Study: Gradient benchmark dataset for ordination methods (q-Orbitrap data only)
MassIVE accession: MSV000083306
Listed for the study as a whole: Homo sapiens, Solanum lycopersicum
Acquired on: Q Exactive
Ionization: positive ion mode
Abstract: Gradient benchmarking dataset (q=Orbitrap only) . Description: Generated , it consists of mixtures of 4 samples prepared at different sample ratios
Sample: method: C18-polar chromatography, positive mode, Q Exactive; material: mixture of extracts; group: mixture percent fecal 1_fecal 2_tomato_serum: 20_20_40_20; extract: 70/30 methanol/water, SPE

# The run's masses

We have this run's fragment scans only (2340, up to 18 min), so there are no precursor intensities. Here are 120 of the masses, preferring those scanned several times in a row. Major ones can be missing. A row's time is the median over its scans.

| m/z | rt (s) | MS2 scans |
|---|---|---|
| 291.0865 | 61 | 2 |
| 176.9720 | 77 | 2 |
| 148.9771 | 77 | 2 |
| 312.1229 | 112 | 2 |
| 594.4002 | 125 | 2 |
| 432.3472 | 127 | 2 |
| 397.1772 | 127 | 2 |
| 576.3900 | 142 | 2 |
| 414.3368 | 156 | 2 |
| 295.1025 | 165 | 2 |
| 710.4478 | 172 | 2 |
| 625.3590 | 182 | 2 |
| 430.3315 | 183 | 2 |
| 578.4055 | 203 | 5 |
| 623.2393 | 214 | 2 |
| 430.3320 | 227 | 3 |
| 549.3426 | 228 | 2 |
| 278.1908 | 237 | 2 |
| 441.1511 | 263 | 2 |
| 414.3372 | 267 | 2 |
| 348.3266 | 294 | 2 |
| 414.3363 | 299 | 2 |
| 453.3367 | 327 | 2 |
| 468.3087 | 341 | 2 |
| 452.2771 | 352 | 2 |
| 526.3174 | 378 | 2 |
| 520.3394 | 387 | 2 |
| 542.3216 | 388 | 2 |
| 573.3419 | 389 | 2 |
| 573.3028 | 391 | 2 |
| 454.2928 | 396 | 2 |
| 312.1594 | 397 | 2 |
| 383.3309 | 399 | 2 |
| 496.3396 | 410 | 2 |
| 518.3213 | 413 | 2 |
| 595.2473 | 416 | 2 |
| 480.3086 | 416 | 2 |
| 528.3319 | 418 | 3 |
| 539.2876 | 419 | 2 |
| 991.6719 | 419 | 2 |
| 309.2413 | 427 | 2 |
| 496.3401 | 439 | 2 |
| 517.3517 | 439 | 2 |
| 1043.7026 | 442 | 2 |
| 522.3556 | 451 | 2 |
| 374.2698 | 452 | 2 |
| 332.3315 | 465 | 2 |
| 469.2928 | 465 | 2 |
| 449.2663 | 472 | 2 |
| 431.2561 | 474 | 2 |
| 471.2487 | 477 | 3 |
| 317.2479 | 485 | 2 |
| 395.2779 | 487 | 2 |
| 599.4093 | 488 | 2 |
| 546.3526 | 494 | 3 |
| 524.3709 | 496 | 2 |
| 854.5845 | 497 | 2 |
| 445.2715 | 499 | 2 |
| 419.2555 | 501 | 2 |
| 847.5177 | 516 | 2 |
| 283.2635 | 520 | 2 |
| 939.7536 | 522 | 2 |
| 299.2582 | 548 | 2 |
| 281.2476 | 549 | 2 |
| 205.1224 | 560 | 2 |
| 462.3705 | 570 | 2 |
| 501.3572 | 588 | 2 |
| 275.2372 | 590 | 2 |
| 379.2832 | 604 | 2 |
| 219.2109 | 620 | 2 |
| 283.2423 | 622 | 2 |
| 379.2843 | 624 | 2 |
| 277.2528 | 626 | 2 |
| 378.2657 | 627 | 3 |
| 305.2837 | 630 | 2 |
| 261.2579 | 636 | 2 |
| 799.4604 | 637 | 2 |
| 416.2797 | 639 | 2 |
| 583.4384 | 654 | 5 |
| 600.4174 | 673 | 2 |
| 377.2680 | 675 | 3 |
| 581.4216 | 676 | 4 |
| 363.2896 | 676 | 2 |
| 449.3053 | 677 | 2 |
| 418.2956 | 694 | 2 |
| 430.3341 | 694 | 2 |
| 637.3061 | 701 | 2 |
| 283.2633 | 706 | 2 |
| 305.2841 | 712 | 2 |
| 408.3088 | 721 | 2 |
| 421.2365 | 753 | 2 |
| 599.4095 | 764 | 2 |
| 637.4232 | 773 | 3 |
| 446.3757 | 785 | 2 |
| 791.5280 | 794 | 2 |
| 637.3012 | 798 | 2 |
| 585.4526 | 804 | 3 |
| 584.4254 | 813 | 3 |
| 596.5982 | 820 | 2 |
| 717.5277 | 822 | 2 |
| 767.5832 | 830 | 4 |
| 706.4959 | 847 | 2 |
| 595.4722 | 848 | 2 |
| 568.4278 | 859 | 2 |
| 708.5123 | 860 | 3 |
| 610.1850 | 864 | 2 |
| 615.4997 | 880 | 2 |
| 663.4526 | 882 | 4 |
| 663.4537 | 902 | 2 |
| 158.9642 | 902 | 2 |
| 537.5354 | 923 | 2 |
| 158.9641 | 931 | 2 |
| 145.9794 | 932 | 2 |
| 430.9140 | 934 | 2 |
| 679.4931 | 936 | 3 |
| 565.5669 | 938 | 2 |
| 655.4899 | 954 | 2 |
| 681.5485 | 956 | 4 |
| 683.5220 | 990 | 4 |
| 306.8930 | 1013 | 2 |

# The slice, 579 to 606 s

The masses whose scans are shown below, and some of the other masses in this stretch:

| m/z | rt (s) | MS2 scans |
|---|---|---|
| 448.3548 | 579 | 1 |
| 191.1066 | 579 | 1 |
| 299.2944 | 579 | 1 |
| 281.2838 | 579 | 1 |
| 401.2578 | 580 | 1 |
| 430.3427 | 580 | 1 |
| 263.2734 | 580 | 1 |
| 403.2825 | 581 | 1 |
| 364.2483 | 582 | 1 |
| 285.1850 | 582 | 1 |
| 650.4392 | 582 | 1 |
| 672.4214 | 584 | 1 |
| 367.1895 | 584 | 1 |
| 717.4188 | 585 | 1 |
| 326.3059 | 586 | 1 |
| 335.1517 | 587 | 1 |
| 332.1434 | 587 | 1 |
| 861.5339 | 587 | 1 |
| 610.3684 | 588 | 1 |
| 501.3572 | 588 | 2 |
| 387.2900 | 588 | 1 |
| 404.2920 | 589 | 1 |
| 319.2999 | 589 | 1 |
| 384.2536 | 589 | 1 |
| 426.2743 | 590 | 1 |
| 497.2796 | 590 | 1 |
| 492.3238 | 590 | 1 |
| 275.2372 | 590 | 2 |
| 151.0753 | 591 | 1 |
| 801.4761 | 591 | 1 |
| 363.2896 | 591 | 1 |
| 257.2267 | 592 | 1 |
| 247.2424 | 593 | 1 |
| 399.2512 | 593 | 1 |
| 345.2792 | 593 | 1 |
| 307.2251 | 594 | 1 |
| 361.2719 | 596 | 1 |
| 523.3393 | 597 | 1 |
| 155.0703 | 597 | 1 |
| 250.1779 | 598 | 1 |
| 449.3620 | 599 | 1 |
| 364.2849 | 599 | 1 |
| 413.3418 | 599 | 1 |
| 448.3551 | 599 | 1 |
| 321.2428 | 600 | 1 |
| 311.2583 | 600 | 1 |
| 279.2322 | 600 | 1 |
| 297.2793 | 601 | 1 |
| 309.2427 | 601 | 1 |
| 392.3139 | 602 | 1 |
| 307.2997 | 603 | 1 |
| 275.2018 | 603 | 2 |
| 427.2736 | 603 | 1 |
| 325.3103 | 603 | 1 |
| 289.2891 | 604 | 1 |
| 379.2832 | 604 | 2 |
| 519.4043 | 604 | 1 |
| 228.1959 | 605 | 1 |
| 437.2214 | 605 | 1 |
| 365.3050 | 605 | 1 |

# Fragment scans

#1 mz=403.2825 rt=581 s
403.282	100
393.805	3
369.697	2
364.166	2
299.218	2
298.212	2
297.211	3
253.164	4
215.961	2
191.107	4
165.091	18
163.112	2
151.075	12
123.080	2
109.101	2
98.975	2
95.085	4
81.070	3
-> Small ions: 163.112 C11H15O+, 151.075 C9H11O2+, 123.080 C8H11O+, 109.101 C8H13+, 95.085 C7H11+, 81.070 C6H9+.

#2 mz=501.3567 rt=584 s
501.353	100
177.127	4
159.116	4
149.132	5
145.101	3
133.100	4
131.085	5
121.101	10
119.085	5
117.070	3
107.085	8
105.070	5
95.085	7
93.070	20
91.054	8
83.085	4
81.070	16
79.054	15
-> Small ions: 149.132 C11H17+, 131.085 C10H11+, 119.085 C9H11+, 117.070 C9H9+, 107.085 C8H11+, 105.070 C8H9+, 95.085 C7H11+, 93.070 C7H9+, 91.054 C7H7+, 83.085 C6H11+, 81.070 C6H9+, 79.054 C6H7+. Commonly read as 91.054 (benzyl or tropylium), though other structures fit. Tentative formulas, best first: C31H49O5+ 0.47.

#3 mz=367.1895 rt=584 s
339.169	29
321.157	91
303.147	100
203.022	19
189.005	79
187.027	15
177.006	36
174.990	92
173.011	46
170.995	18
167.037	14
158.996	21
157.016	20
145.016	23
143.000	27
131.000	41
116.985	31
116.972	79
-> Unassigned.

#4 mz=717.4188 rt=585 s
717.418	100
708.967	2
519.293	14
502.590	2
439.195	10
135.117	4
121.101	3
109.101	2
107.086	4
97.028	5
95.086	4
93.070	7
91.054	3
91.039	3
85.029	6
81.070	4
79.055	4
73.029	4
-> Likely formula C38H62O11 ([M+Na]+, ion C38H62NaO11+).
Annotated peaks:
- 717.418 C38H62NaO11+ (precursor)
- 519.293 C27H44NaO8+
- 109.101 C8H13+
- 107.086 C8H11+
- 97.028 C5H5O2+
- 95.086 C7H11+
- 93.070 C7H9+
- 91.054 C7H7+
- 91.039 C3H7O3+
- 85.029 C4H5O2+
- 81.070 C6H9+
- 79.055 C6H7+
- 73.029 C3H5O2+

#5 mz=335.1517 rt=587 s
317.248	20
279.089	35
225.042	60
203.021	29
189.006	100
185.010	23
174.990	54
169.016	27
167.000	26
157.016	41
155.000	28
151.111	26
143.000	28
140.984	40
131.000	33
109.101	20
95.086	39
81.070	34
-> Likely nickel adduct ion: NiC16H27N3O+. A better scan would help confirm this.

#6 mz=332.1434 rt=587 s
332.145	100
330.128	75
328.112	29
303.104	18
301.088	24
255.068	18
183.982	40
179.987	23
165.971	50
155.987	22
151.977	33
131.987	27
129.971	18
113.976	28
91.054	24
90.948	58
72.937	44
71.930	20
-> Likely iron adduct ion: FeC18H28O2+.

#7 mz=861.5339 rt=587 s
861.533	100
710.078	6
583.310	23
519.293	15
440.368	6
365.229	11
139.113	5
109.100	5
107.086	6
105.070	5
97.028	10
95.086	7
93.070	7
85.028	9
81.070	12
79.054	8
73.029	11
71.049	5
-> Likely formula C46H78O13 ([M+Na]+, ion C46H78NaO13+). A better scan would help confirm this.
Annotated peaks:
- 861.533 C46H78NaO13+ (precursor)
- 519.293 C27H44NaO8+
- 365.229 C19H34NaO5+
- 109.100 C8H13+
- 107.086 C8H11+
- 105.070 C8H9+
- 97.028 C5H5O2+
- 95.086 C7H11+
- 93.070 C7H9+
- 85.028 C4H5O2+
- 81.070 C6H9+
- 79.054 C6H7+
- 73.029 C3H5O2+
- 71.049 C4H7O+

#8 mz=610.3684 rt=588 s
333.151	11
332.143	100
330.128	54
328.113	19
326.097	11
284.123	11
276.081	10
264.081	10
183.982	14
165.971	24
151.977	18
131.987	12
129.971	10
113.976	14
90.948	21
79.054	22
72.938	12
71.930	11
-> Small ions: 79.054 C6H7+.

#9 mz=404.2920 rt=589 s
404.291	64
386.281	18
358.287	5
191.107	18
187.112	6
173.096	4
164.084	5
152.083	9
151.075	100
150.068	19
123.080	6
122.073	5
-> Losses from the precursor: H2O to 386.281. Small ions: 151.075 C9H11O2+, 123.080 C8H11O+. Tentative formulas, best first: C21H43NO4P+ 0.43; C23H38N3O3+ 0.42.

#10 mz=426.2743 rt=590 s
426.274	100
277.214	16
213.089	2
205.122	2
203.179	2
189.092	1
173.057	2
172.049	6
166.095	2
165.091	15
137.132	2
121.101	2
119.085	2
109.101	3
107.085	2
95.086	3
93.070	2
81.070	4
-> Small ions: 165.091 C10H13O2+, 137.132 C10H17+, 119.085 C9H11+, 109.101 C8H13+, 107.085 C8H11+, 95.086 C7H11+, 93.070 C7H9+, 81.070 C6H9+.

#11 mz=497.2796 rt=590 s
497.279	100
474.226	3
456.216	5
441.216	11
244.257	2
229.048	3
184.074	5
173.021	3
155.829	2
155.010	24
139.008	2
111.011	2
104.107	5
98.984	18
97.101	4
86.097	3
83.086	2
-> Losses from the precursor: C4H8 to 441.216. Small ions: 104.107 C5H14NO+, 97.101 C7H13+, 86.097 C5H12N+, 83.086 C6H11+. Commonly read as 104.107 (choline), though other structures fit.

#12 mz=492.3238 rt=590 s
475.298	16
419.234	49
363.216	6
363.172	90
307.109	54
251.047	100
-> Tentatively bis(2,4-ditert-butylphenyl) hydrogen phosphate, CC(C)(C)c1ccc(OP(=O)(O)Oc2ccc(C(C)(C)C)cc2C(C)(C)C)c(C(C)(C)C)c1 or a related isomer (C28H43O4P, [M+NH4]+).
Ranked candidates for C28H43O4P [M+NH4]+:
- 0.37 bis(2,4-ditert-butylphenyl) hydrogen phosphate, CC(C)(C)c1ccc(OP(=O)(O)Oc2ccc(C(C)(C)C)cc2C(C)(C)C)c(C(C)(C)C)c1
- 0.04 bis(2,6-ditert-butylphenyl) hydrogen phosphate, CC(C)(C)c1cccc(C(C)(C)C)c1OP(=O)(O)Oc1c(C(C)(C)C)cccc1C(C)(C)C
- 0.03 bis(3,5-ditert-butylphenyl) hydrogen phosphate, CC(C)(C)c1cc(OP(=O)(O)Oc2cc(C(C)(C)C)cc(C(C)(C)C)c2)cc(C(C)(C)C)c1
- 0.56 none of these
Annotated peaks:
- 475.298 C28H44O4P+ loss of NH3
- 419.234 C24H36O4P+ loss of C4H11N
- 363.172 C20H28O4P+
- 307.109 C16H20O4P+
- 251.047 C12H12O4P+

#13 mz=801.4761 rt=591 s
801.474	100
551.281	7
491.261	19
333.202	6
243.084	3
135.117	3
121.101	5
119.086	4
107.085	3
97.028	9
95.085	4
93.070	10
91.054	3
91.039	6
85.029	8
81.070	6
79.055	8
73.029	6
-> Likely formula C43H70O12 ([M+Na]+, ion C43H70NaO12+).
Annotated peaks:
- 801.474 C43H70NaO12+ (precursor)
- 551.281 C27H44NaO10+
- 491.261 C25H40NaO8+
- 243.084 C9H16NaO6+
- 119.086 C9H11+
- 107.085 C8H11+
- 97.028 C5H5O2+
- 95.085 C7H11+
- 93.070 C7H9+
- 91.054 C7H7+
- 91.039 C3H7O3+
- 85.029 C4H5O2+
- 81.070 C6H9+
- 79.055 C6H7+
- 73.029 C3H5O2+

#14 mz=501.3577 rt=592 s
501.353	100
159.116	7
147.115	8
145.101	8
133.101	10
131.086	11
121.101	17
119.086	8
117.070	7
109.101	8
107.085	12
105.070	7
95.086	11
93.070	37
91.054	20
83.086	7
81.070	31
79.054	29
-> Tentative formulas, best first: C31H49O5+ 0.87. Assuming C31H49O5+: fragment formulas: 159.116 C12H15+, 145.101 C11H13+, 133.101 C10H13+, 131.086 C10H11+, 119.086 C9H11+, 117.070 C9H9+, 109.101 C8H13+, 107.085 C8H11+, 105.070 C8H9+, 95.086 C7H11+, 93.070 C7H9+, 91.054 C7H7+, 83.086 C6H11+, 81.070 C6H9+, 79.054 C6H7+.

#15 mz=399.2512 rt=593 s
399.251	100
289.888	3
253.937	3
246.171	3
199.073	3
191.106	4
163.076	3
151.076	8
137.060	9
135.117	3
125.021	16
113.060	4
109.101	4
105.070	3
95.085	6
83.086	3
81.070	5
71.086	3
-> Small ions: 151.076 C9H11O2+, 113.060 C6H9O2+, 109.101 C8H13+, 105.070 C8H9+, 95.085 C7H11+, 83.086 C6H11+, 81.070 C6H9+, 71.086 C5H11+. Tentative formulas, best first: C23H36NaO4+ 0.15.

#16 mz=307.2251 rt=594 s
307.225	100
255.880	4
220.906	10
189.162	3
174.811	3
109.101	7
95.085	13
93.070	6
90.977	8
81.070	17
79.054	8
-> Best ion formula, uncertain: C17H32NaO3+. This ion alone may not settle the call.
Annotated peaks:
- 307.225 C17H32NaO3+ (precursor)
- 109.101 C8H13+
- 95.085 C7H11+
- 93.070 C7H9+
- 81.070 C6H9+
- 79.054 C6H7+

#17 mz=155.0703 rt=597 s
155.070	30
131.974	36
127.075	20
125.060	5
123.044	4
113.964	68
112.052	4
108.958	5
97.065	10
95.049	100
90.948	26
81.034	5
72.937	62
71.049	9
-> The ion is C8H11O3+. Much of the strong signal is not assigned to this ion.

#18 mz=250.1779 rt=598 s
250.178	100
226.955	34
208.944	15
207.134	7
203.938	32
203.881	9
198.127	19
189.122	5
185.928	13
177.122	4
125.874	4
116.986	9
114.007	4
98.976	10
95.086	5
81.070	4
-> Reads as inorganic or metal-containing ion.

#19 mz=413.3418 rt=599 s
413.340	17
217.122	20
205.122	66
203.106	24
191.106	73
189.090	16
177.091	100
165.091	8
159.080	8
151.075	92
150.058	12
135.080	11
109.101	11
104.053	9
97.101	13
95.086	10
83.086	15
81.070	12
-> Tentatively CC(C)=CCCC(C)CCCC(C)=CCCC1(C)CCc2cc(O)c(C)c(C)c2O1 or a related isomer (C28H44O2, [M+H]+). Class: Prenol lipids.
Ranked candidates for C28H44O2 [M+H]+:
- 0.20 CC(C)=CCCC(C)CCCC(C)=CCCC1(C)CCc2cc(O)c(C)c(C)c2O1
- 0.20 CC(=CCCC1(C)CCc2c(C)c(O)cc(C)c2O1)CCC=C(C)CCCC(C)C
- 0.03 C=CC(C(C)CCC=C(C)CCCC(C)C)C1(C)CCc2c(C)c(O)cc(C)c2O1
- 0.57 none of these
Annotated peaks:
- 413.340 C28H45O2+ (precursor)
- 217.122 C14H17O2+
- 205.122 C13H17O2+
- 203.106 C13H15O2+
- 191.106 C12H15O2+
- 189.090 C12H13O2+
- 177.091 C11H13O2+
- 165.091 C10H13O2+
- 159.080 C11H11O+
- 151.075 C9H11O2+
- 135.080 C9H11O+
- 109.101 C8H13+
- 97.101 C7H13+
- 95.086 C7H11+
- 83.086 C6H11+
- 81.070 C6H9+

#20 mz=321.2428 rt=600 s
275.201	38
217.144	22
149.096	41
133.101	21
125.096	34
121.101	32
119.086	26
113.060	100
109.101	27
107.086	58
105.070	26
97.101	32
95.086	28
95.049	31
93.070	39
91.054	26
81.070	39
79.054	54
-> Tentatively the lipid FA 18:4;O ethyl ester (C20H32O3, [M+H]+).
Annotated peaks:
- 275.201 C18H27O2+ loss of C2H6O
- 149.096 C10H13O+
- 133.101 C10H13+
- 125.096 C8H13O+
- 119.086 C9H11+
- 113.060 C6H9O2+
- 109.101 C8H13+
- 107.086 C8H11+
- 105.070 C8H9+
- 97.101 C7H13+
- 95.086 C7H11+
- 95.049 C6H7O+
- 93.070 C7H9+
- 91.054 C7H7+
- 81.070 C6H9+
- 79.054 C6H7+

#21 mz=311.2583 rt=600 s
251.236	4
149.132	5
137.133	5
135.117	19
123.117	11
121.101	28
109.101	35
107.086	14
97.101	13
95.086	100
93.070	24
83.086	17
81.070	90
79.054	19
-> The ion is C19H35O3+. Class: Fatty Acyls.
Annotated peaks:
- 251.236 C17H31O+ loss of C2H4O2
- 149.132 C11H17+
- 137.133 C10H17+
- 123.117 C9H15+
- 109.101 C8H13+
- 107.086 C8H11+
- 97.101 C7H13+
- 95.086 C7H11+
- 93.070 C7H9+
- 83.086 C6H11+
- 81.070 C6H9+
- 79.054 C6H7+

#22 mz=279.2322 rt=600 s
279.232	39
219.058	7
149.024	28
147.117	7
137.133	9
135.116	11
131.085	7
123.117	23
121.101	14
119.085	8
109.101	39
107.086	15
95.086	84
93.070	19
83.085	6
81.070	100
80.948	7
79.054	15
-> The ion is C18H31O2+.
Annotated peaks:
- 279.232 C18H31O2+ (precursor)
- 147.117 C11H15+
- 137.133 C10H17+
- 131.085 C10H11+
- 123.117 C9H15+
- 119.085 C9H11+
- 109.101 C8H13+
- 107.086 C8H11+
- 95.086 C7H11+
- 93.070 C7H9+
- 83.085 C6H11+
- 81.070 C6H9+
- 79.054 C6H7+

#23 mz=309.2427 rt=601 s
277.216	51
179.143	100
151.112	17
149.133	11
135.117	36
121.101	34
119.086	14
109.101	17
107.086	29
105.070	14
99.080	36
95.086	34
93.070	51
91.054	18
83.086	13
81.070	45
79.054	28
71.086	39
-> Tentatively the lipid FA 18:3;O methyl ester (C19H32O3, [M+H]+).
Annotated peaks:
- 277.216 C18H29O2+ loss of CH4O
- 179.143 C12H19O+
- 151.112 C10H15O+
- 149.133 C11H17+
- 119.086 C9H11+
- 109.101 C8H13+
- 107.086 C8H11+
- 105.070 C8H9+
- 99.080 C6H11O+
- 95.086 C7H11+
- 93.070 C7H9+
- 91.054 C7H7+
- 83.086 C6H11+
- 81.070 C6H9+
- 79.054 C6H7+
- 71.086 C5H11+

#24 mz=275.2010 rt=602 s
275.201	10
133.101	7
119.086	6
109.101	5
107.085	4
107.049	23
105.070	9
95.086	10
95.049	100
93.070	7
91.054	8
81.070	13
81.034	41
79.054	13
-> The ion is C18H27O2+.
Annotated peaks:
- 275.201 C18H27O2+ (precursor)
- 133.101 C10H13+
- 119.086 C9H11+
- 109.101 C8H13+
- 107.085 C8H11+
- 107.049 C7H7O+
- 105.070 C8H9+
- 95.086 C7H11+
- 95.049 C6H7O+
- 93.070 C7H9+
- 91.054 C7H7+
- 81.070 C6H9+
- 81.034 C5H5O+
- 79.054 C6H7+

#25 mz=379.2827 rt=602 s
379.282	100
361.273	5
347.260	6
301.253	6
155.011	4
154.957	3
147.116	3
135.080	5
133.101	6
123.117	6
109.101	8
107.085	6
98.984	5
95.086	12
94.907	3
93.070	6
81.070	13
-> Likely formula C21H40O4 ([M+Na]+, ion C21H40NaO4+). This ion alone may not settle the call.
Annotated peaks:
- 379.282 C21H40NaO4+ (precursor)
- 301.253 C21H33O+
- 147.116 C11H15+
- 135.080 C9H11O+
- 133.101 C10H13+
- 123.117 C9H15+
- 109.101 C8H13+
- 107.085 C8H11+
- 95.086 C7H11+
- 93.070 C7H9+
- 81.070 C6H9+

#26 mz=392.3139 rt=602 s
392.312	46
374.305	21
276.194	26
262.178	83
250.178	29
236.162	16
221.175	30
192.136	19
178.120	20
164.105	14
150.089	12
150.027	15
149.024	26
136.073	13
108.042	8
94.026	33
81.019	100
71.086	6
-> Best ion formula, uncertain: C22H43NNaO3+.
Annotated peaks:
- 392.312 C22H43NNaO3+ (precursor)
- 276.194 C15H27NNaO2+
- 262.178 C14H25NNaO2+
- 250.178 C13H25NNaO2+
- 236.162 C12H23NNaO2+
- 192.136 C10H19NNaO+
- 178.120 C9H17NNaO+
- 164.105 C8H15NNaO+
- 150.089 C7H13NNaO+
- 136.073 C6H11NNaO+
- 108.042 C4H7NNaO+
- 94.026 C3H5NNaO+
- 71.086 C5H11+

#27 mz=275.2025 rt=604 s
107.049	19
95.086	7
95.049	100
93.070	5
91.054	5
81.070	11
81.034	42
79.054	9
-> Small ions: 107.049 C7H7O+, 95.086 C7H11+, 95.049 C6H7O+, 81.070 C6H9+, 81.034 C5H5O+, 79.054 C6H7+.

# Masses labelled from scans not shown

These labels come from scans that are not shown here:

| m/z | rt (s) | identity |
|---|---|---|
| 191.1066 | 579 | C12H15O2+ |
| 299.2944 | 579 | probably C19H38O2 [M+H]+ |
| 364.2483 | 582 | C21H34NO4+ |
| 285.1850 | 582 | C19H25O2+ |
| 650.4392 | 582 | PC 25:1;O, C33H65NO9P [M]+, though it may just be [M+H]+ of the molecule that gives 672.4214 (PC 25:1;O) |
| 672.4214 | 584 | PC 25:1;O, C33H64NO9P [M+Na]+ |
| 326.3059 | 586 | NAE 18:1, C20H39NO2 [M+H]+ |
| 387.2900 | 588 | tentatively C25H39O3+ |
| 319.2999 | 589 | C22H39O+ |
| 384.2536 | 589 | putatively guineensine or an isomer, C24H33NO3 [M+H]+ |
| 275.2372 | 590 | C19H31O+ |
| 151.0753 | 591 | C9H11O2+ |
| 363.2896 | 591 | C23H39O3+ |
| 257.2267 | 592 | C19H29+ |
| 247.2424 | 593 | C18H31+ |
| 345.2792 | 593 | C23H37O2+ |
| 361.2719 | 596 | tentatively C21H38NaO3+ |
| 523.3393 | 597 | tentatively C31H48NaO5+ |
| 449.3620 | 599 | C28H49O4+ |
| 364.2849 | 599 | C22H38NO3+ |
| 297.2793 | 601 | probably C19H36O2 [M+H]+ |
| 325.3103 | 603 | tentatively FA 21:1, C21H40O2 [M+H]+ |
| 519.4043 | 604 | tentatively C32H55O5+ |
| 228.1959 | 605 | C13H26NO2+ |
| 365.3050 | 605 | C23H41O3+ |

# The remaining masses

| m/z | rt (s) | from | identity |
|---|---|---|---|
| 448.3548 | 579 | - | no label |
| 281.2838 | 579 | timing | probably [M+H-H2O]+ of the molecule that gives 299.2944 (C19H38O2) |
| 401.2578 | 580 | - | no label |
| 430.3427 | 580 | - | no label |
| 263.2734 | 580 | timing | probably [M+H-2H2O]+ of the molecule that gives 299.2944 (C19H38O2) |
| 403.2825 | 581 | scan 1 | no label |
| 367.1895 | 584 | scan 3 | no label |
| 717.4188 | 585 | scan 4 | probably C38H62O11 [M+Na]+ |
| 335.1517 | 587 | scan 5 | probably a nickel adduct ion |
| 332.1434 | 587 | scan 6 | probably an iron adduct ion |
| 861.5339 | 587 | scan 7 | probably C46H78O13 [M+Na]+ |
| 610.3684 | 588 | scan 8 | no label |
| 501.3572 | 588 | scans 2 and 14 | no label |
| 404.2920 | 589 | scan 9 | no label |
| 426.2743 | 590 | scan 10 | no label |
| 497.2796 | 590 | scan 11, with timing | probably [M+Na]+ of the molecule that gives 492.3238 (C28H43O4P), usually a lab contaminant |
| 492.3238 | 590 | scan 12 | tentatively bis(2,4-ditert-butylphenyl) hydrogen phosphate or an isomer, C28H43O4P [M+NH4]+, usually a lab contaminant |
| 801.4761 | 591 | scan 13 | probably C43H70O12 [M+Na]+ |
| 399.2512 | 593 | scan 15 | no label |
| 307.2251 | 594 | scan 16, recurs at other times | tentatively C17H32NaO3+ (perhaps background, or a peak's tail) |
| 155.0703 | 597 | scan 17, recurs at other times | probably C8H11O3+ (the spectrum may be mixed) (perhaps background, or a peak's tail) |
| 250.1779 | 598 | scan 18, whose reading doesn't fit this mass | no label |
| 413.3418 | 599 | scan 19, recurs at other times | tentatively CC(C)=CCCC(C)CCCC(C)=CCCC1(C)CCc2cc(O)c(C)c(C)c2O1 or an isomer, C28H44O2 [M+H]+ (perhaps background, or a peak's tail) |
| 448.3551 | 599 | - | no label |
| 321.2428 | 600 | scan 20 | tentatively FA 18:4;O ethyl ester, C20H32O3 [M+H]+ |
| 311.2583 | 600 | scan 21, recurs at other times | C19H35O3+ (perhaps background, or a peak's tail) |
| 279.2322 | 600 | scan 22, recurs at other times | C18H31O2+ (perhaps background, or a peak's tail) |
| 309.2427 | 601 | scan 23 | tentatively FA 18:3;O methyl ester, C19H32O3 [M+H]+ |
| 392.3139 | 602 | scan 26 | tentatively C22H43NNaO3+ |
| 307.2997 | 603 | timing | probably [M+H-H2O]+ of the molecule that gives 325.3103 (tentatively FA 21:1) |
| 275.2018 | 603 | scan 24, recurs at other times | C18H27O2+ (perhaps background, or a peak's tail) |
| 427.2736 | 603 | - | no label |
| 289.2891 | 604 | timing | probably [M+H-2H2O]+ of the molecule that gives 325.3103 (tentatively FA 21:1) |
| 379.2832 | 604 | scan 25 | probably C21H40O4 [M+Na]+ |
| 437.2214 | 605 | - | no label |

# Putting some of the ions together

- At 579 s, 3 masses probably come from one molecule, C19H38O2: 299.2944 [M+H]+, 281.2838 [M+H-H2O]+ and 263.2734 [M+H-2H2O]+.
- At 590 s, 2 masses probably come from one molecule, tentatively bis(2,4-ditert-butylphenyl) hydrogen phosphate or an isomer (C28H43O4P), usually a lab contaminant: 492.3238 [M+NH4]+ and 497.2796 [M+Na]+.
- At 603 s, 3 masses probably come from one molecule, tentatively FA 21:1 (C21H40O2): 325.3103 [M+H]+, 307.2997 [M+H-H2O]+ and 289.2891 [M+H-2H2O]+.